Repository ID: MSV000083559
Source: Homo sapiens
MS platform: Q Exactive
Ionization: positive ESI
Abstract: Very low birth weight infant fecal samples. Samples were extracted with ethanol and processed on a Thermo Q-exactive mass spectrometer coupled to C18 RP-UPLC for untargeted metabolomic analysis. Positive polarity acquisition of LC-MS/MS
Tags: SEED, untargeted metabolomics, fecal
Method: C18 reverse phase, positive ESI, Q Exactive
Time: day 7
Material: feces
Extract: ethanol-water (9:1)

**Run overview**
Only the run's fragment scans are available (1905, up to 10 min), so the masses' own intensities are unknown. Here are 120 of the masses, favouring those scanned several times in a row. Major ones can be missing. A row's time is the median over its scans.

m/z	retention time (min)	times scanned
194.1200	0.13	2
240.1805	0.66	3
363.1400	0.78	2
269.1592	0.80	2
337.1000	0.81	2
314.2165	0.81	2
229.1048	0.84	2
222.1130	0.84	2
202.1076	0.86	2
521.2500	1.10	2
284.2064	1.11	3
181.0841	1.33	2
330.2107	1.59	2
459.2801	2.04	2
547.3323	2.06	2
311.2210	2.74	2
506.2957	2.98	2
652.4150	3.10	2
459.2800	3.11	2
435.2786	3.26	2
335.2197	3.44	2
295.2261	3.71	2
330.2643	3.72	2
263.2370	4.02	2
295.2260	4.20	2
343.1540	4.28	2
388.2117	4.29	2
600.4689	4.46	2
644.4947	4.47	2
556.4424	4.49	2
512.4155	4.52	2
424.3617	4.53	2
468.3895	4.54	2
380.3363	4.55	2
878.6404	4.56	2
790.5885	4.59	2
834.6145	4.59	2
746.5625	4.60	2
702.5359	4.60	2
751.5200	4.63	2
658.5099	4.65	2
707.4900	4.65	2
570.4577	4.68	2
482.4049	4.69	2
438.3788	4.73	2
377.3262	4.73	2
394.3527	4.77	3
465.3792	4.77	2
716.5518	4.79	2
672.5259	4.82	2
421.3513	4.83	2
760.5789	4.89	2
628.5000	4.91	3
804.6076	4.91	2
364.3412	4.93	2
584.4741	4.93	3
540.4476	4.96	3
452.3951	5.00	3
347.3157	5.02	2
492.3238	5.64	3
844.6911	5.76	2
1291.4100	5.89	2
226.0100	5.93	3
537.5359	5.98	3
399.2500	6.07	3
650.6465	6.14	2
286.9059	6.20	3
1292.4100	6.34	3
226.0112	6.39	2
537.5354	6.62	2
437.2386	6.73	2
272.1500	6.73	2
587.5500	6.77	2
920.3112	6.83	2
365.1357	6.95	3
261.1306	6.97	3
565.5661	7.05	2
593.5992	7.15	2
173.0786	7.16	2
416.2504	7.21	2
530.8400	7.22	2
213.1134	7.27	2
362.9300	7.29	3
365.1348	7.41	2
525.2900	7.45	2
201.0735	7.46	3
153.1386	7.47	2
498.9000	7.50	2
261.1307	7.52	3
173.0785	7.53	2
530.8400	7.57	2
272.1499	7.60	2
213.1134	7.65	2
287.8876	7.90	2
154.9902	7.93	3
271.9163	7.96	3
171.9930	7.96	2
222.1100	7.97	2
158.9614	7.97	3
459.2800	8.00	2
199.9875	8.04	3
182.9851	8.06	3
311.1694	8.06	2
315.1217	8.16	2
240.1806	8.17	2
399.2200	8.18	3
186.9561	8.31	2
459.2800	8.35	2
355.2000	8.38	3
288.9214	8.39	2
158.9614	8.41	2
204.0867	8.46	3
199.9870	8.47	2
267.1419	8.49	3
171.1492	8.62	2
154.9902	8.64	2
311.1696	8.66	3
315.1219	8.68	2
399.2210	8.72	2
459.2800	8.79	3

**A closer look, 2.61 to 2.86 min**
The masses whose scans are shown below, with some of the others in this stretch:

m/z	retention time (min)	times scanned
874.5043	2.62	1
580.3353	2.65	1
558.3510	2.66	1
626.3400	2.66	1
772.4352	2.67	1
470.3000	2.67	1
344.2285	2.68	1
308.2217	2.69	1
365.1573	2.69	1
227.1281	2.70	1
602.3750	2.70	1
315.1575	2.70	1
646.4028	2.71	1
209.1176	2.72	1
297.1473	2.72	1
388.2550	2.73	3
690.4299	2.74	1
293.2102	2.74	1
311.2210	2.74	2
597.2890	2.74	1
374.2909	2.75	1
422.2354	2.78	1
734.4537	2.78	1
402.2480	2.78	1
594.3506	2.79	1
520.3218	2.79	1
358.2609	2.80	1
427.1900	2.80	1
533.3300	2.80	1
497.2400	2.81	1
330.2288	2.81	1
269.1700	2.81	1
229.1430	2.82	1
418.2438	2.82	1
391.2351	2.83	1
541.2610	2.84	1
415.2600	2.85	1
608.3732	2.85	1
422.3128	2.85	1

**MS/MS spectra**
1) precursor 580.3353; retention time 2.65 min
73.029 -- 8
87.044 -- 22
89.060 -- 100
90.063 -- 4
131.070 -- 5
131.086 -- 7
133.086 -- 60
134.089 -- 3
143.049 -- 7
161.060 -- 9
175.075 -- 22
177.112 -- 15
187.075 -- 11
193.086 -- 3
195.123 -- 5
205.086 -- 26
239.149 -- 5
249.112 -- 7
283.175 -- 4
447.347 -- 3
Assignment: Low-mass fragments fit 131.086 C10H11+, 89.060 C4H9O2+, 87.044 C4H7O2+, 73.029 C3H5O2+.

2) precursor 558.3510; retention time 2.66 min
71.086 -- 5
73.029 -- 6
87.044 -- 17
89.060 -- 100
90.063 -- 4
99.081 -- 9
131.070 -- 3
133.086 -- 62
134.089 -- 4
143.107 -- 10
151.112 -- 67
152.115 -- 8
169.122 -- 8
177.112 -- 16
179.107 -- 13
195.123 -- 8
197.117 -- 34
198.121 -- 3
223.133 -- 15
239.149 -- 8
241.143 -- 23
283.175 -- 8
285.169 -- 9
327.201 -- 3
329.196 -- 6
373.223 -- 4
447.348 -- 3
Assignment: Ion C25H52NO12+, likely [M+NH4]+ of C25H48O12; structure open. A better scan would help confirm this. Estimated probability 0.72.
Peaks: m/z 71.086 C5H11+; m/z 73.029 C3H5O2+; m/z 87.044 C4H7O2+; m/z 89.060 C4H9O2+; m/z 99.081 C6H11O+; m/z 143.107 C8H15O2+; m/z 151.112 C10H15O+; m/z 169.122 C10H17O2+; m/z 177.112 C8H17O4+; m/z 179.107 C11H15O2+; m/z 195.123 C8H19O5+; m/z 197.117 C11H17O3+; m/z 223.133 C13H19O3+; m/z 239.149 C10H23O6+; m/z 241.143 C13H21O4+; m/z 283.175 C12H27O7+; m/z 285.169 C15H25O5+

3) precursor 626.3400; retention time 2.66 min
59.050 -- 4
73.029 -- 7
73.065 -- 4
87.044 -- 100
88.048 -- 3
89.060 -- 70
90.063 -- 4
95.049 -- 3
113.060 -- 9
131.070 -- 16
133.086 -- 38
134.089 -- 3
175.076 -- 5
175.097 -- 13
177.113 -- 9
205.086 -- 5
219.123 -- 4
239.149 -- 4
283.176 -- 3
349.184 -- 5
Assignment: Low-mass fragments fit 89.060 C4H9O2+, 87.044 C4H7O2+, 73.029 C3H5O2+. Tentative formulas, best first: C28H52NO14+ 0.24.

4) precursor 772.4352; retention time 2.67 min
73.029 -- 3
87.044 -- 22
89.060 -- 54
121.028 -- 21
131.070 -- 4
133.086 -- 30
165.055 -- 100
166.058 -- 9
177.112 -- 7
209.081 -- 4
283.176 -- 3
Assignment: Low-mass fragments fit 89.060 C4H9O2+, 87.044 C4H7O2+.

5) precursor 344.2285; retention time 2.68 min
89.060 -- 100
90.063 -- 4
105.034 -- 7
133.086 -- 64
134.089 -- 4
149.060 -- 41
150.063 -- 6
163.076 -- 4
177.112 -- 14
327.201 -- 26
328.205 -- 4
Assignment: Best structure, with high confidence: heptaethylene glycol, OCCOCCOCCOCCOCCOCCOCCO (C14H30O8, [M+NH4]+). Estimated probability 0.94. Class: Organooxygen compounds.
Peaks: m/z 89.060 C4H9O2+ (*CCOCCO); m/z 105.034 C7H5O+; m/z 149.060 C9H9O2+; m/z 177.112 C8H17O4+ (*CCOCCOCCOCCO); m/z 327.201 C14H31O8+ (loss of NH3)
Structure candidates for C14H30O8 [M+NH4]+, most likely first: 0.94 heptaethylene glycol, OCCOCCOCCOCCOCCOCCOCCO; 0.06 other

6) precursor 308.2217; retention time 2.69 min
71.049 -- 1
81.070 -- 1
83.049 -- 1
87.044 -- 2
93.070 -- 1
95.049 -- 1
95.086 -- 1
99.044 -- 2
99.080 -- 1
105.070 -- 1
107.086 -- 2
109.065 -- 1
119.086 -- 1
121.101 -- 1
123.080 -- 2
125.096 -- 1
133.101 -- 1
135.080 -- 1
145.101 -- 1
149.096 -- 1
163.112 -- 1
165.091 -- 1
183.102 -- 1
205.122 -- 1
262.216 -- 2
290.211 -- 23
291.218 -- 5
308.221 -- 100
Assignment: Ion formula C18H30NO3+; adduct and structure open. Estimated probability 1.00.
Peaks: m/z 81.070 C6H9+; m/z 83.049 C5H7O+; m/z 87.044 C4H7O2+; m/z 93.070 C7H9+; m/z 95.049 C6H7O+; m/z 95.086 C7H11+; m/z 99.044 C5H7O2+; m/z 99.080 C6H11O+; m/z 105.070 C8H9+; m/z 107.086 C8H11+; m/z 109.065 C7H9O+ (loss of C11H21NO2); m/z 121.101 C9H13+ (loss of C9H17NO3); m/z 123.080 C8H11O+ (loss of C10H19NO2); m/z 125.096 C8H13O+ (loss of C10H17NO2); m/z 135.080 C9H11O+ (loss of C9H19NO2); m/z 149.096 C10H13O+ (loss of C8H17NO2); m/z 163.112 C11H15O+ (loss of C7H15NO2); m/z 165.091 C10H13O2+ (loss of C8H17NO); m/z 262.216 C17H28NO+ (loss of CH2O2); m/z 290.211 C18H28NO2+ (loss of H2O); m/z 291.218 C18H29NO2+•; m/z 308.221 C18H30NO3+ (precursor)

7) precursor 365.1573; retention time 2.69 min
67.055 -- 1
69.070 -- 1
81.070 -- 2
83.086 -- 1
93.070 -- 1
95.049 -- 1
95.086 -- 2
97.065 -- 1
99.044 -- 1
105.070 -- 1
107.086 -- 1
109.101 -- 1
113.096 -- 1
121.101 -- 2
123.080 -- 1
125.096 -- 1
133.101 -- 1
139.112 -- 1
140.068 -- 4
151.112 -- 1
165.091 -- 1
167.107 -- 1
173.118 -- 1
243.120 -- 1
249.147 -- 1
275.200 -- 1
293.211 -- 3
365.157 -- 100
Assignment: Tentative composition C19H25O7+. The call may need more than this one scan. Estimated probability 0.59.
Peaks: m/z 67.055 C5H7+; m/z 69.070 C5H9+; m/z 81.070 C6H9+; m/z 83.086 C6H11+; m/z 93.070 C7H9+; m/z 95.049 C6H7O+; m/z 95.086 C7H11+; m/z 97.065 C6H9O+; m/z 99.044 C5H7O2+; m/z 105.070 C8H9+; m/z 107.086 C8H11+; m/z 109.101 C8H13+; m/z 113.096 C7H13O+; m/z 121.101 C9H13+; m/z 123.080 C8H11O+; m/z 125.096 C8H13O+; m/z 139.112 C9H15O+; m/z 151.112 C10H15O+; m/z 165.091 C10H13O2+; m/z 167.107 C10H15O2+ (loss of C9H10O5); m/z 173.118 C9H17O3+ (loss of C10H8O4); m/z 365.157 C19H25O7+ (precursor)

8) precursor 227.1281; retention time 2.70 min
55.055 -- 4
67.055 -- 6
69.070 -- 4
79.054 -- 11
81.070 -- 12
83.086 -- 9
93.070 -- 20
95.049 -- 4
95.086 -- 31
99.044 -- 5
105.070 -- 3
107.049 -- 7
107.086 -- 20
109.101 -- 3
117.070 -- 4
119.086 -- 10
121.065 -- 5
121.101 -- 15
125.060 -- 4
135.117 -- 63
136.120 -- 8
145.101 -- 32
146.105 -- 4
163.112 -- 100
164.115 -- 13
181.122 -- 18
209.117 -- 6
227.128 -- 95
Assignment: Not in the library, but it fragments like Dodecanedioic acid (O=C(O)CCCCCCCCCCC(=O)O) offset by -4.0313 = -H4. (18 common, 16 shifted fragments) So [M+H]+ of C12H18O4. The scaffold is a hypothesis.
Peaks: m/z 55.055 C4H7+ (loss of C8H12O4); m/z 67.055 C5H7+ (loss of C7H12O4); m/z 69.070 C5H9+ (loss of C7H10O4); m/z 79.054 C6H7+ (loss of C6H12O4); m/z 81.070 C6H9+ (loss of C6H10O4); m/z 83.086 C6H11+ (loss of C6H8O4); m/z 93.070 C7H9+ (loss of C5H10O4); m/z 95.049 C6H7O+ (loss of C6H12O3); m/z 95.086 C7H11+ (loss of C5H8O4); m/z 105.070 C8H9+ (loss of C4H10O4); m/z 107.049 C7H7O+ (loss of C5H12O3); m/z 107.086 C8H11+ (loss of C4H8O4); m/z 109.101 C8H13+ (loss of C4H6O4); m/z 117.070 C9H9+; m/z 119.086 C9H11+ (loss of C3H8O4); m/z 121.065 C8H9O+ (loss of C4H10O3); m/z 121.101 C9H13+ (loss of C3H6O4); m/z 125.060 C7H9O2+ (loss of C5H10O2); m/z 135.117 C10H15+ (loss of C2H4O4); m/z 145.101 C11H13+; m/z 163.112 C11H15O+ (loss of CH2O2 + H2O); m/z 181.122 C11H17O2+ (loss of CH2O2); m/z 209.117 C12H17O3+ (loss of H2O); m/z 227.128 C12H19O4+ (precursor)

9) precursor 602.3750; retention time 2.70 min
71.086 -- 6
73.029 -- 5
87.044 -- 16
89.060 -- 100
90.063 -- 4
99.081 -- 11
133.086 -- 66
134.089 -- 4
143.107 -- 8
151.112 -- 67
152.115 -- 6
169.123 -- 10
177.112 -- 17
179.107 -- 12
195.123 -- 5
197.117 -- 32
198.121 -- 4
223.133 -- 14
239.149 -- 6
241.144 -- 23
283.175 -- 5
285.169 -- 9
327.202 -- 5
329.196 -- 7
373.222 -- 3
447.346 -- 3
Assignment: Tentative composition C27H56NO13+. Estimated probability 0.84.
Peaks: m/z 71.086 C5H11+; m/z 73.029 C3H5O2+; m/z 87.044 C4H7O2+; m/z 89.060 C4H9O2+; m/z 99.081 C6H11O+; m/z 143.107 C8H15O2+; m/z 151.112 C10H15O+; m/z 169.123 C10H17O2+; m/z 177.112 C8H17O4+; m/z 179.107 C11H15O2+; m/z 195.123 C8H19O5+; m/z 197.117 C11H17O3+; m/z 223.133 C13H19O3+; m/z 239.149 C10H23O6+; m/z 241.144 C13H21O4+; m/z 283.175 C12H27O7+; m/z 285.169 C15H25O5+; m/z 327.202 C14H31O8+; m/z 329.196 C17H29O6+

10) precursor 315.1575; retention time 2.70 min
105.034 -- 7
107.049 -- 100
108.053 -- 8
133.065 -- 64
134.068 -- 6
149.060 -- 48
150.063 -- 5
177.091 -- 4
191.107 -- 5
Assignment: Formula C19H22O4, ion [M+H]+. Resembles Platyphyllonol (O=C(CCc1ccc(O)cc1)CC(O)CCc1ccc(O)cc1) but not peak for peak; possibly an isomer. The isomer 1-(3,4-dihydroxyphenyl)-7-(4-hydroxyphenyl)heptan-3-one (O=C(CCCCc1ccc(O)cc1)CCc1ccc(O)c(O)c1) fits about as well. Belongs to Diarylheptanoids.
Peaks: m/z 107.049 C7H7O+; m/z 133.065 C9H9O+ (loss of C10H14O3)

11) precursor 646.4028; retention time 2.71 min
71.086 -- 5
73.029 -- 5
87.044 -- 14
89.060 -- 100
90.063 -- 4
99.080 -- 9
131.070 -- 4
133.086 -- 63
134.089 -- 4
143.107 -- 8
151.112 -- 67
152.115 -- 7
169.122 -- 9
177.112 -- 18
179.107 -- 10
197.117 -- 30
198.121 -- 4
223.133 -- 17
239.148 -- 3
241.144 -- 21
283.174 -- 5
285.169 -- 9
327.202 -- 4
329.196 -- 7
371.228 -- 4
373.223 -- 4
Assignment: Ion C29H60NO14+, likely [M+NH4]+ of C29H56O14; structure open. A better scan would help confirm this. Estimated probability 0.88.
Peaks: m/z 71.086 C5H11+; m/z 73.029 C3H5O2+; m/z 87.044 C4H7O2+; m/z 89.060 C4H9O2+; m/z 99.080 C6H11O+; m/z 143.107 C8H15O2+; m/z 151.112 C10H15O+; m/z 169.122 C10H17O2+; m/z 177.112 C8H17O4+; m/z 179.107 C11H15O2+; m/z 197.117 C11H17O3+; m/z 223.133 C13H19O3+; m/z 241.144 C13H21O4+; m/z 283.174 C12H27O7+; m/z 285.169 C15H25O5+; m/z 329.196 C17H29O6+
Structure candidates for C29H56O14 [M+NH4]+, most likely first: 0.13 O=C(O)CCCCCCCC(=O)OCCOCCOCCOCCOCCOCCOCCOCCOCCOCCO (in silico); 0.87 other

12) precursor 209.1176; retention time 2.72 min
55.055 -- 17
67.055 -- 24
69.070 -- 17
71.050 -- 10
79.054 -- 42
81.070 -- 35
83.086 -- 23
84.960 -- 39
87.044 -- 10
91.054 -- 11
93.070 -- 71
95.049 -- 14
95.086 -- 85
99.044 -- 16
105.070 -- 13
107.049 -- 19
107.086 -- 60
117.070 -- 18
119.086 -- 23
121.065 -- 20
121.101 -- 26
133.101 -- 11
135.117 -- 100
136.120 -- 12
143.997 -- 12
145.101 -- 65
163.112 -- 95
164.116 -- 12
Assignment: Appears at about the same time as scan 8, and the two masses fit one molecule, C12H18O4, as [M+H]+ there and [M+H-H2O]+ here. So this ion is probably C12H17O3+.
Peaks: m/z 55.055 C4H7+ (loss of C8H10O3); m/z 67.055 C5H7+ (loss of C7H10O3); m/z 69.070 C5H9+ (loss of C7H8O3); m/z 71.050 C4H7O+ (loss of C8H10O2); m/z 79.054 C6H7+ (loss of C6H10O3); m/z 81.070 C6H9+ (loss of C6H8O3); m/z 83.086 C6H11+ (loss of C6H6O3); m/z 87.044 C4H7O2+ (loss of C8H10O); m/z 91.054 C7H7+ (loss of C5H10O3); m/z 93.070 C7H9+ (loss of C5H8O3); m/z 95.049 C6H7O+ (loss of C6H10O2); m/z 95.086 C7H11+ (loss of C5H6O3); m/z 99.044 C5H7O2+ (loss of C7H10O); m/z 105.070 C8H9+ (loss of C4H8O3); m/z 107.049 C7H7O+ (loss of C5H10O2); m/z 107.086 C8H11+ (loss of C4H6O3); m/z 117.070 C9H9+ (loss of C3H8O3); m/z 119.086 C9H11+ (loss of C3H6O3); m/z 121.065 C8H9O+ (loss of C4H8O2); m/z 121.101 C9H13+ (loss of C3H4O3); m/z 135.117 C10H15+ (loss of C2H2O3); m/z 145.101 C11H13+ (loss of CH2O2 + H2O); m/z 163.112 C11H15O+ (loss of CH2O2)

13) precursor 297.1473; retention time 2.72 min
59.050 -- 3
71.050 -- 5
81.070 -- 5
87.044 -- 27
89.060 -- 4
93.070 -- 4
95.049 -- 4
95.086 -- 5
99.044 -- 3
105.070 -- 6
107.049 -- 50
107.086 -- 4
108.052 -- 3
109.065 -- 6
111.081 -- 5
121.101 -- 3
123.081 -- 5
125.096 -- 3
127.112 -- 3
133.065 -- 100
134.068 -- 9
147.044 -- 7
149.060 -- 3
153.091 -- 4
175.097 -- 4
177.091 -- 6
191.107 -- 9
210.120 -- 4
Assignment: Ion formula C19H21O3+; adduct and structure open. Estimated probability 1.00.
Peaks: m/z 71.050 C4H7O+; m/z 81.070 C6H9+; m/z 87.044 C4H7O2+; m/z 95.086 C7H11+; m/z 105.070 C8H9+ (loss of C11H12O3); m/z 107.049 C7H7O+ (loss of C12H14O2); m/z 107.086 C8H11+ (loss of C11H10O3); m/z 109.065 C7H9O+ (loss of C12H12O2); m/z 111.081 C7H11O+ (loss of C12H10O2); m/z 123.081 C8H11O+ (loss of C11H10O2); m/z 133.065 C9H9O+ (loss of C10H12O2); m/z 147.044 C9H7O2+ (loss of C10H14O); m/z 177.091 C11H13O2+ (loss of C8H8O); m/z 191.107 C12H15O2+ (loss of C7H6O)

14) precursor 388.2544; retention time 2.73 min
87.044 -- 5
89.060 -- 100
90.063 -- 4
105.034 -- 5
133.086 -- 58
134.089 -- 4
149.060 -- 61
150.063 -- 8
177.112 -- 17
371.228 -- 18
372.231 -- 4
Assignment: Likely Octaethylene glycol, OCCOCCOCCOCCOCCOCCOCCOCCO or a close isomer (C16H34O9, [M+NH4]+). Estimated probability 0.88. Class: Organooxygen compounds.
Peaks: m/z 87.044 C4H7O2+; m/z 89.060 C4H9O2+; m/z 105.034 C7H5O+; m/z 149.060 C9H9O2+; m/z 177.112 C8H17O4+; m/z 371.228 C16H35O9+ (loss of NH3)
Structure candidates for C16H34O9 [M+NH4]+, most likely first: 0.50 Octaethylene glycol, OCCOCCOCCOCCOCCOCCOCCOCCO; 0.50 other

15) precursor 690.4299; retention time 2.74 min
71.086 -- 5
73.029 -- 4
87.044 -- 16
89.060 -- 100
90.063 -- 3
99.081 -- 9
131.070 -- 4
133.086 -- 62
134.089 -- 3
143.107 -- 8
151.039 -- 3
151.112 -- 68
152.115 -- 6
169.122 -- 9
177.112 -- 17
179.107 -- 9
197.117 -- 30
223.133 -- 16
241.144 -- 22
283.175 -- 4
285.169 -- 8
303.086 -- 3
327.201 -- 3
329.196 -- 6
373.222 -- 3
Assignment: Low-mass fragments fit 89.060 C4H9O2+, 87.044 C4H7O2+.

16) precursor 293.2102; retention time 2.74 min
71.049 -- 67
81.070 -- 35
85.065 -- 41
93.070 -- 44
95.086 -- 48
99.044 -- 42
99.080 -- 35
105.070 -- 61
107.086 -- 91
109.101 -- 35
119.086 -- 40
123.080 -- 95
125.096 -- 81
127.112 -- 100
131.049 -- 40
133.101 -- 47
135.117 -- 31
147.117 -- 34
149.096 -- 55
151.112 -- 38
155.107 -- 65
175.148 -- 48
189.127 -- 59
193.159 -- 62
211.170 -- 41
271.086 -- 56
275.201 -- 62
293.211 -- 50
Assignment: Ion formula C18H29O3+; adduct and structure open. Estimated probability 1.00.
Peaks: m/z 71.049 C4H7O+; m/z 81.070 C6H9+; m/z 85.065 C5H9O+; m/z 93.070 C7H9+; m/z 95.086 C7H11+ (loss of C11H18O3); m/z 99.044 C5H7O2+ (loss of C13H22O); m/z 99.080 C6H11O+ (loss of C12H18O2); m/z 105.070 C8H9+ (loss of C10H20O3); m/z 107.086 C8H11+ (loss of C10H18O3); m/z 109.101 C8H13+ (loss of C10H16O3); m/z 119.086 C9H11+ (loss of C9H18O3); m/z 123.080 C8H11O+ (loss of C10H18O2); m/z 125.096 C8H13O+ (loss of C10H16O2); m/z 127.112 C8H15O+ (loss of C10H14O2); m/z 131.049 C9H7O+; m/z 135.117 C10H15+ (loss of C8H14O3); m/z 147.117 C11H15+ (loss of C7H14O3); m/z 149.096 C10H13O+ (loss of C8H16O2); m/z 151.112 C10H15O+ (loss of C8H14O2); m/z 155.107 C9H15O2+ (loss of C9H14O); m/z 175.148 C13H19+ (loss of C5H10O3); m/z 189.127 C13H17O+ (loss of C5H12O2); m/z 193.159 C13H21O+ (loss of C5H8O2); m/z 211.170 C13H23O2+ (loss of C5H6O); m/z 275.201 C18H27O2+ (loss of H2O); m/z 293.211 C18H29O3+ (precursor)

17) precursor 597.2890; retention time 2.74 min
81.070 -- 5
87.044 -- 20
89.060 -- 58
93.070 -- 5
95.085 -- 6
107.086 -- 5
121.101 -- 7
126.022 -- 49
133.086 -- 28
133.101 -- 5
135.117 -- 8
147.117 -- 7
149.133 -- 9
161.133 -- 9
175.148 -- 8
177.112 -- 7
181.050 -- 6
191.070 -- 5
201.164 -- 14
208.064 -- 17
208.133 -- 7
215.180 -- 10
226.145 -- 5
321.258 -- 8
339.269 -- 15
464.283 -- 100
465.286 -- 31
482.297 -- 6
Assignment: Likely Taurochenodeoxycholic acid 3-sulfate, CC(CCC(=O)NCCS(=O)(=O)O)C1CCC2C3C(O)CC4CC(OS(=O)(=O)O)CCC4(C)C3CCC12C or a close isomer (C26H45NO9S2, [M+NH4]+). Estimated probability 0.83. Class: Steroids and steroid derivatives. A better scan would help confirm this.
Peaks: m/z 81.070 C6H9+; m/z 87.044 C4H7O2+; m/z 89.060 C4H9O2+; m/z 93.070 C7H9+; m/z 95.085 C7H11+; m/z 107.086 C8H11+; m/z 121.101 C9H13+; m/z 126.022 C2H8NO3S+; m/z 135.117 C10H15+; m/z 147.117 C11H15+; m/z 149.133 C11H17+; m/z 161.133 C12H17+; m/z 175.148 C13H19+; m/z 177.112 C8H17O4+; m/z 181.050 C9H9O4+; m/z 191.070 C11H11O3+; m/z 201.164 C15H21+; m/z 208.064 C7H14NO4S+; m/z 208.133 C12H18NO2+; m/z 215.180 C16H23+; m/z 226.145 C12H20NO3+; m/z 339.269 C24H35O+; m/z 464.283 C22H42NO9+ (loss of C4H7NS2); m/z 482.297 C23H48NO5S2+ (loss of C3HNO4)
Structure candidates for C26H45NO9S2 [M+NH4]+, most likely first: 0.35 Taurochenodeoxycholic acid 3-sulfate, CC(CCC(=O)NCCS(=O)(=O)O)C1CCC2C3C(O)CC4CC(OS(=O)(=O)O)CCC4(C)C3CCC12C; 0.11 Taurochenodeoxycholic acid 7-sulfate, CC(CCC(=O)NCCS(=O)(=O)O)C1CCC2C3C(OS(=O)(=O)O)CC4CC(O)CCC4(C)C3CCC12C; 0.08 taurodeoxycholic acid 3-sulfate, CC(CCC(=O)NCCS(=O)(=O)O)C1CCC2C3CCC4CC(OS(=O)(=O)O)CCC4(C)C3CC(O)C12C; 0.46 other

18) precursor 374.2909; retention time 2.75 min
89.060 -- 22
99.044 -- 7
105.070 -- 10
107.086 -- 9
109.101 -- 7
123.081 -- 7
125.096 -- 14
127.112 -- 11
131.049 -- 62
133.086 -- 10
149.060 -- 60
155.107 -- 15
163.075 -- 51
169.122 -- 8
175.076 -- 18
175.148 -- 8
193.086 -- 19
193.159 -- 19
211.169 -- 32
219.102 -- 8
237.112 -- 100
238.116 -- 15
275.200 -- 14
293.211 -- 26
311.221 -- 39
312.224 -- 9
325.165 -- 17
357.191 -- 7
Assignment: Tentative composition C20H40NO5+. A better scan would help confirm this. Estimated probability 0.73.
Peaks: m/z 99.044 C5H7O2+; m/z 105.070 C8H9+; m/z 107.086 C8H11+; m/z 109.101 C8H13+; m/z 123.081 C8H11O+; m/z 125.096 C8H13O+; m/z 127.112 C8H15O+; m/z 131.049 C9H7O+; m/z 149.060 C9H9O2+; m/z 155.107 C9H15O2+; m/z 163.075 C10H11O2+; m/z 169.122 C10H17O2+; m/z 175.076 C11H11O2+; m/z 175.148 C13H19+; m/z 193.086 C11H13O3+; m/z 193.159 C13H21O+; m/z 211.169 C13H23O2+ (loss of C7H17NO3); m/z 275.200 C18H27O2+; m/z 293.211 C18H29O3+; m/z 311.221 C18H31O4+

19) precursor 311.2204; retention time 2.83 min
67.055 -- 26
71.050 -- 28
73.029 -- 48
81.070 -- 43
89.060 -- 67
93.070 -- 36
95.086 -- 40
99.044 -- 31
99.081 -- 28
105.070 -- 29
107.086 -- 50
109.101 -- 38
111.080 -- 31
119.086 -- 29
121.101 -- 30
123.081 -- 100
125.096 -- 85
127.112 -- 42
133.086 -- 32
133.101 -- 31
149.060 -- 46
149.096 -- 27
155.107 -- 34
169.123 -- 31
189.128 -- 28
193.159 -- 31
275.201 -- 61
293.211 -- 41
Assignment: Ion C18H31O4+, likely [M+H]+ of C18H30O4; structure open. Estimated probability 0.91.
Peaks: m/z 67.055 C5H7+; m/z 71.050 C4H7O+; m/z 73.029 C3H5O2+; m/z 81.070 C6H9+; m/z 93.070 C7H9+; m/z 95.086 C7H11+; m/z 99.044 C5H7O2+; m/z 99.081 C6H11O+; m/z 105.070 C8H9+; m/z 107.086 C8H11+; m/z 109.101 C8H13+; m/z 111.080 C7H11O+; m/z 119.086 C9H11+ (loss of C9H20O4); m/z 121.101 C9H13+ (loss of C9H18O4); m/z 123.081 C8H11O+ (loss of C10H20O3); m/z 125.096 C8H13O+ (loss of C10H18O3); m/z 127.112 C8H15O+ (loss of C10H16O3); m/z 149.060 C9H9O2+; m/z 149.096 C10H13O+ (loss of C8H18O3); m/z 155.107 C9H15O2+ (loss of C9H16O2); m/z 169.123 C10H17O2+ (loss of C8H14O2); m/z 193.159 C13H21O+ (loss of C5H10O3); m/z 275.201 C18H27O2+ (loss of 2 H2O); m/z 293.211 C18H29O3+ (loss of H2O)

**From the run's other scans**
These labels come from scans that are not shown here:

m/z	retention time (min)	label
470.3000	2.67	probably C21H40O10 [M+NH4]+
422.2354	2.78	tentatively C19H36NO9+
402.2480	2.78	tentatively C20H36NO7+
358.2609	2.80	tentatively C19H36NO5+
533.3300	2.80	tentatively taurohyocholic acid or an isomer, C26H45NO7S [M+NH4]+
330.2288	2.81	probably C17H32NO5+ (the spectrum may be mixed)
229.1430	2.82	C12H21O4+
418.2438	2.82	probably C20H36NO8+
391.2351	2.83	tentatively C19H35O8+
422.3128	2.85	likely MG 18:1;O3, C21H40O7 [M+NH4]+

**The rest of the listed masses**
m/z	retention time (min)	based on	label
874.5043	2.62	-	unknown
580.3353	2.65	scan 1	unknown
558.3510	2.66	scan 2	probably C25H48O12 [M+NH4]+, in a PEG-type series, so probably a contaminant
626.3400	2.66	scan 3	unknown
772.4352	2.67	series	likely an ethoxylated polymer, in a series with steps of C2H4O
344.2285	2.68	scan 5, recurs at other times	heptaethylene glycol, C14H30O8 [M+NH4]+, usually a lab contaminant (perhaps background, or a peak's tail)
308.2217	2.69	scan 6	C18H30NO3+
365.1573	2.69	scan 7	tentatively C19H25O7+
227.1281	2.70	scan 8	probably C12H18O4 [M+H]+
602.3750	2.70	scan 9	tentatively C27H56NO13+, in a PEG-type series, so probably a contaminant
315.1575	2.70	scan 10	tentatively Platyphyllonol or an isomer, C19H22O4 [M+H]+
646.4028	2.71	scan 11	probably C29H56O14 [M+NH4]+, in a PEG-type series, so probably a contaminant
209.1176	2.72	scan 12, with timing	probably [M+H-H2O]+ of the molecule that gives 227.1281 (C12H18O4)
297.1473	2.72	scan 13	C19H21O3+
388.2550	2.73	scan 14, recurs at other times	likely Octaethylene glycol or an isomer, C16H34O9 [M+NH4]+, usually a lab contaminant (perhaps background, or a peak's tail)
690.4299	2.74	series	likely an ethoxylated polymer, in a series with steps of C2H4O
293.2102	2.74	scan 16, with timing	probably [M+H-H2O]+ of the molecule that gives 311.2210 (C18H30O4)
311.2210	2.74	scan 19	probably C18H30O4 [M+H]+
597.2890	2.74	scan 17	likely Taurochenodeoxycholic acid 3-sulfate or an isomer, C26H45NO9S2 [M+NH4]+
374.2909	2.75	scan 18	tentatively C20H40NO5+
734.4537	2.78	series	likely an ethoxylated polymer, in a series with steps of C2H4O
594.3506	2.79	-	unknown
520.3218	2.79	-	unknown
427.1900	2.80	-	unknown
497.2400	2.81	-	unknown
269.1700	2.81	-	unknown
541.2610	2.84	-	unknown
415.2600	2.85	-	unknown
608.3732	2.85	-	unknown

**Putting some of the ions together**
- At 2.70 min, 2 masses probably come from one molecule, C12H18O4: 227.1281 [M+H]+ and 209.1176 [M+H-H2O]+.
- At 2.74 min, 2 masses probably come from one molecule, C18H30O4: 311.2210 [M+H]+ and 293.2102 [M+H-H2O]+.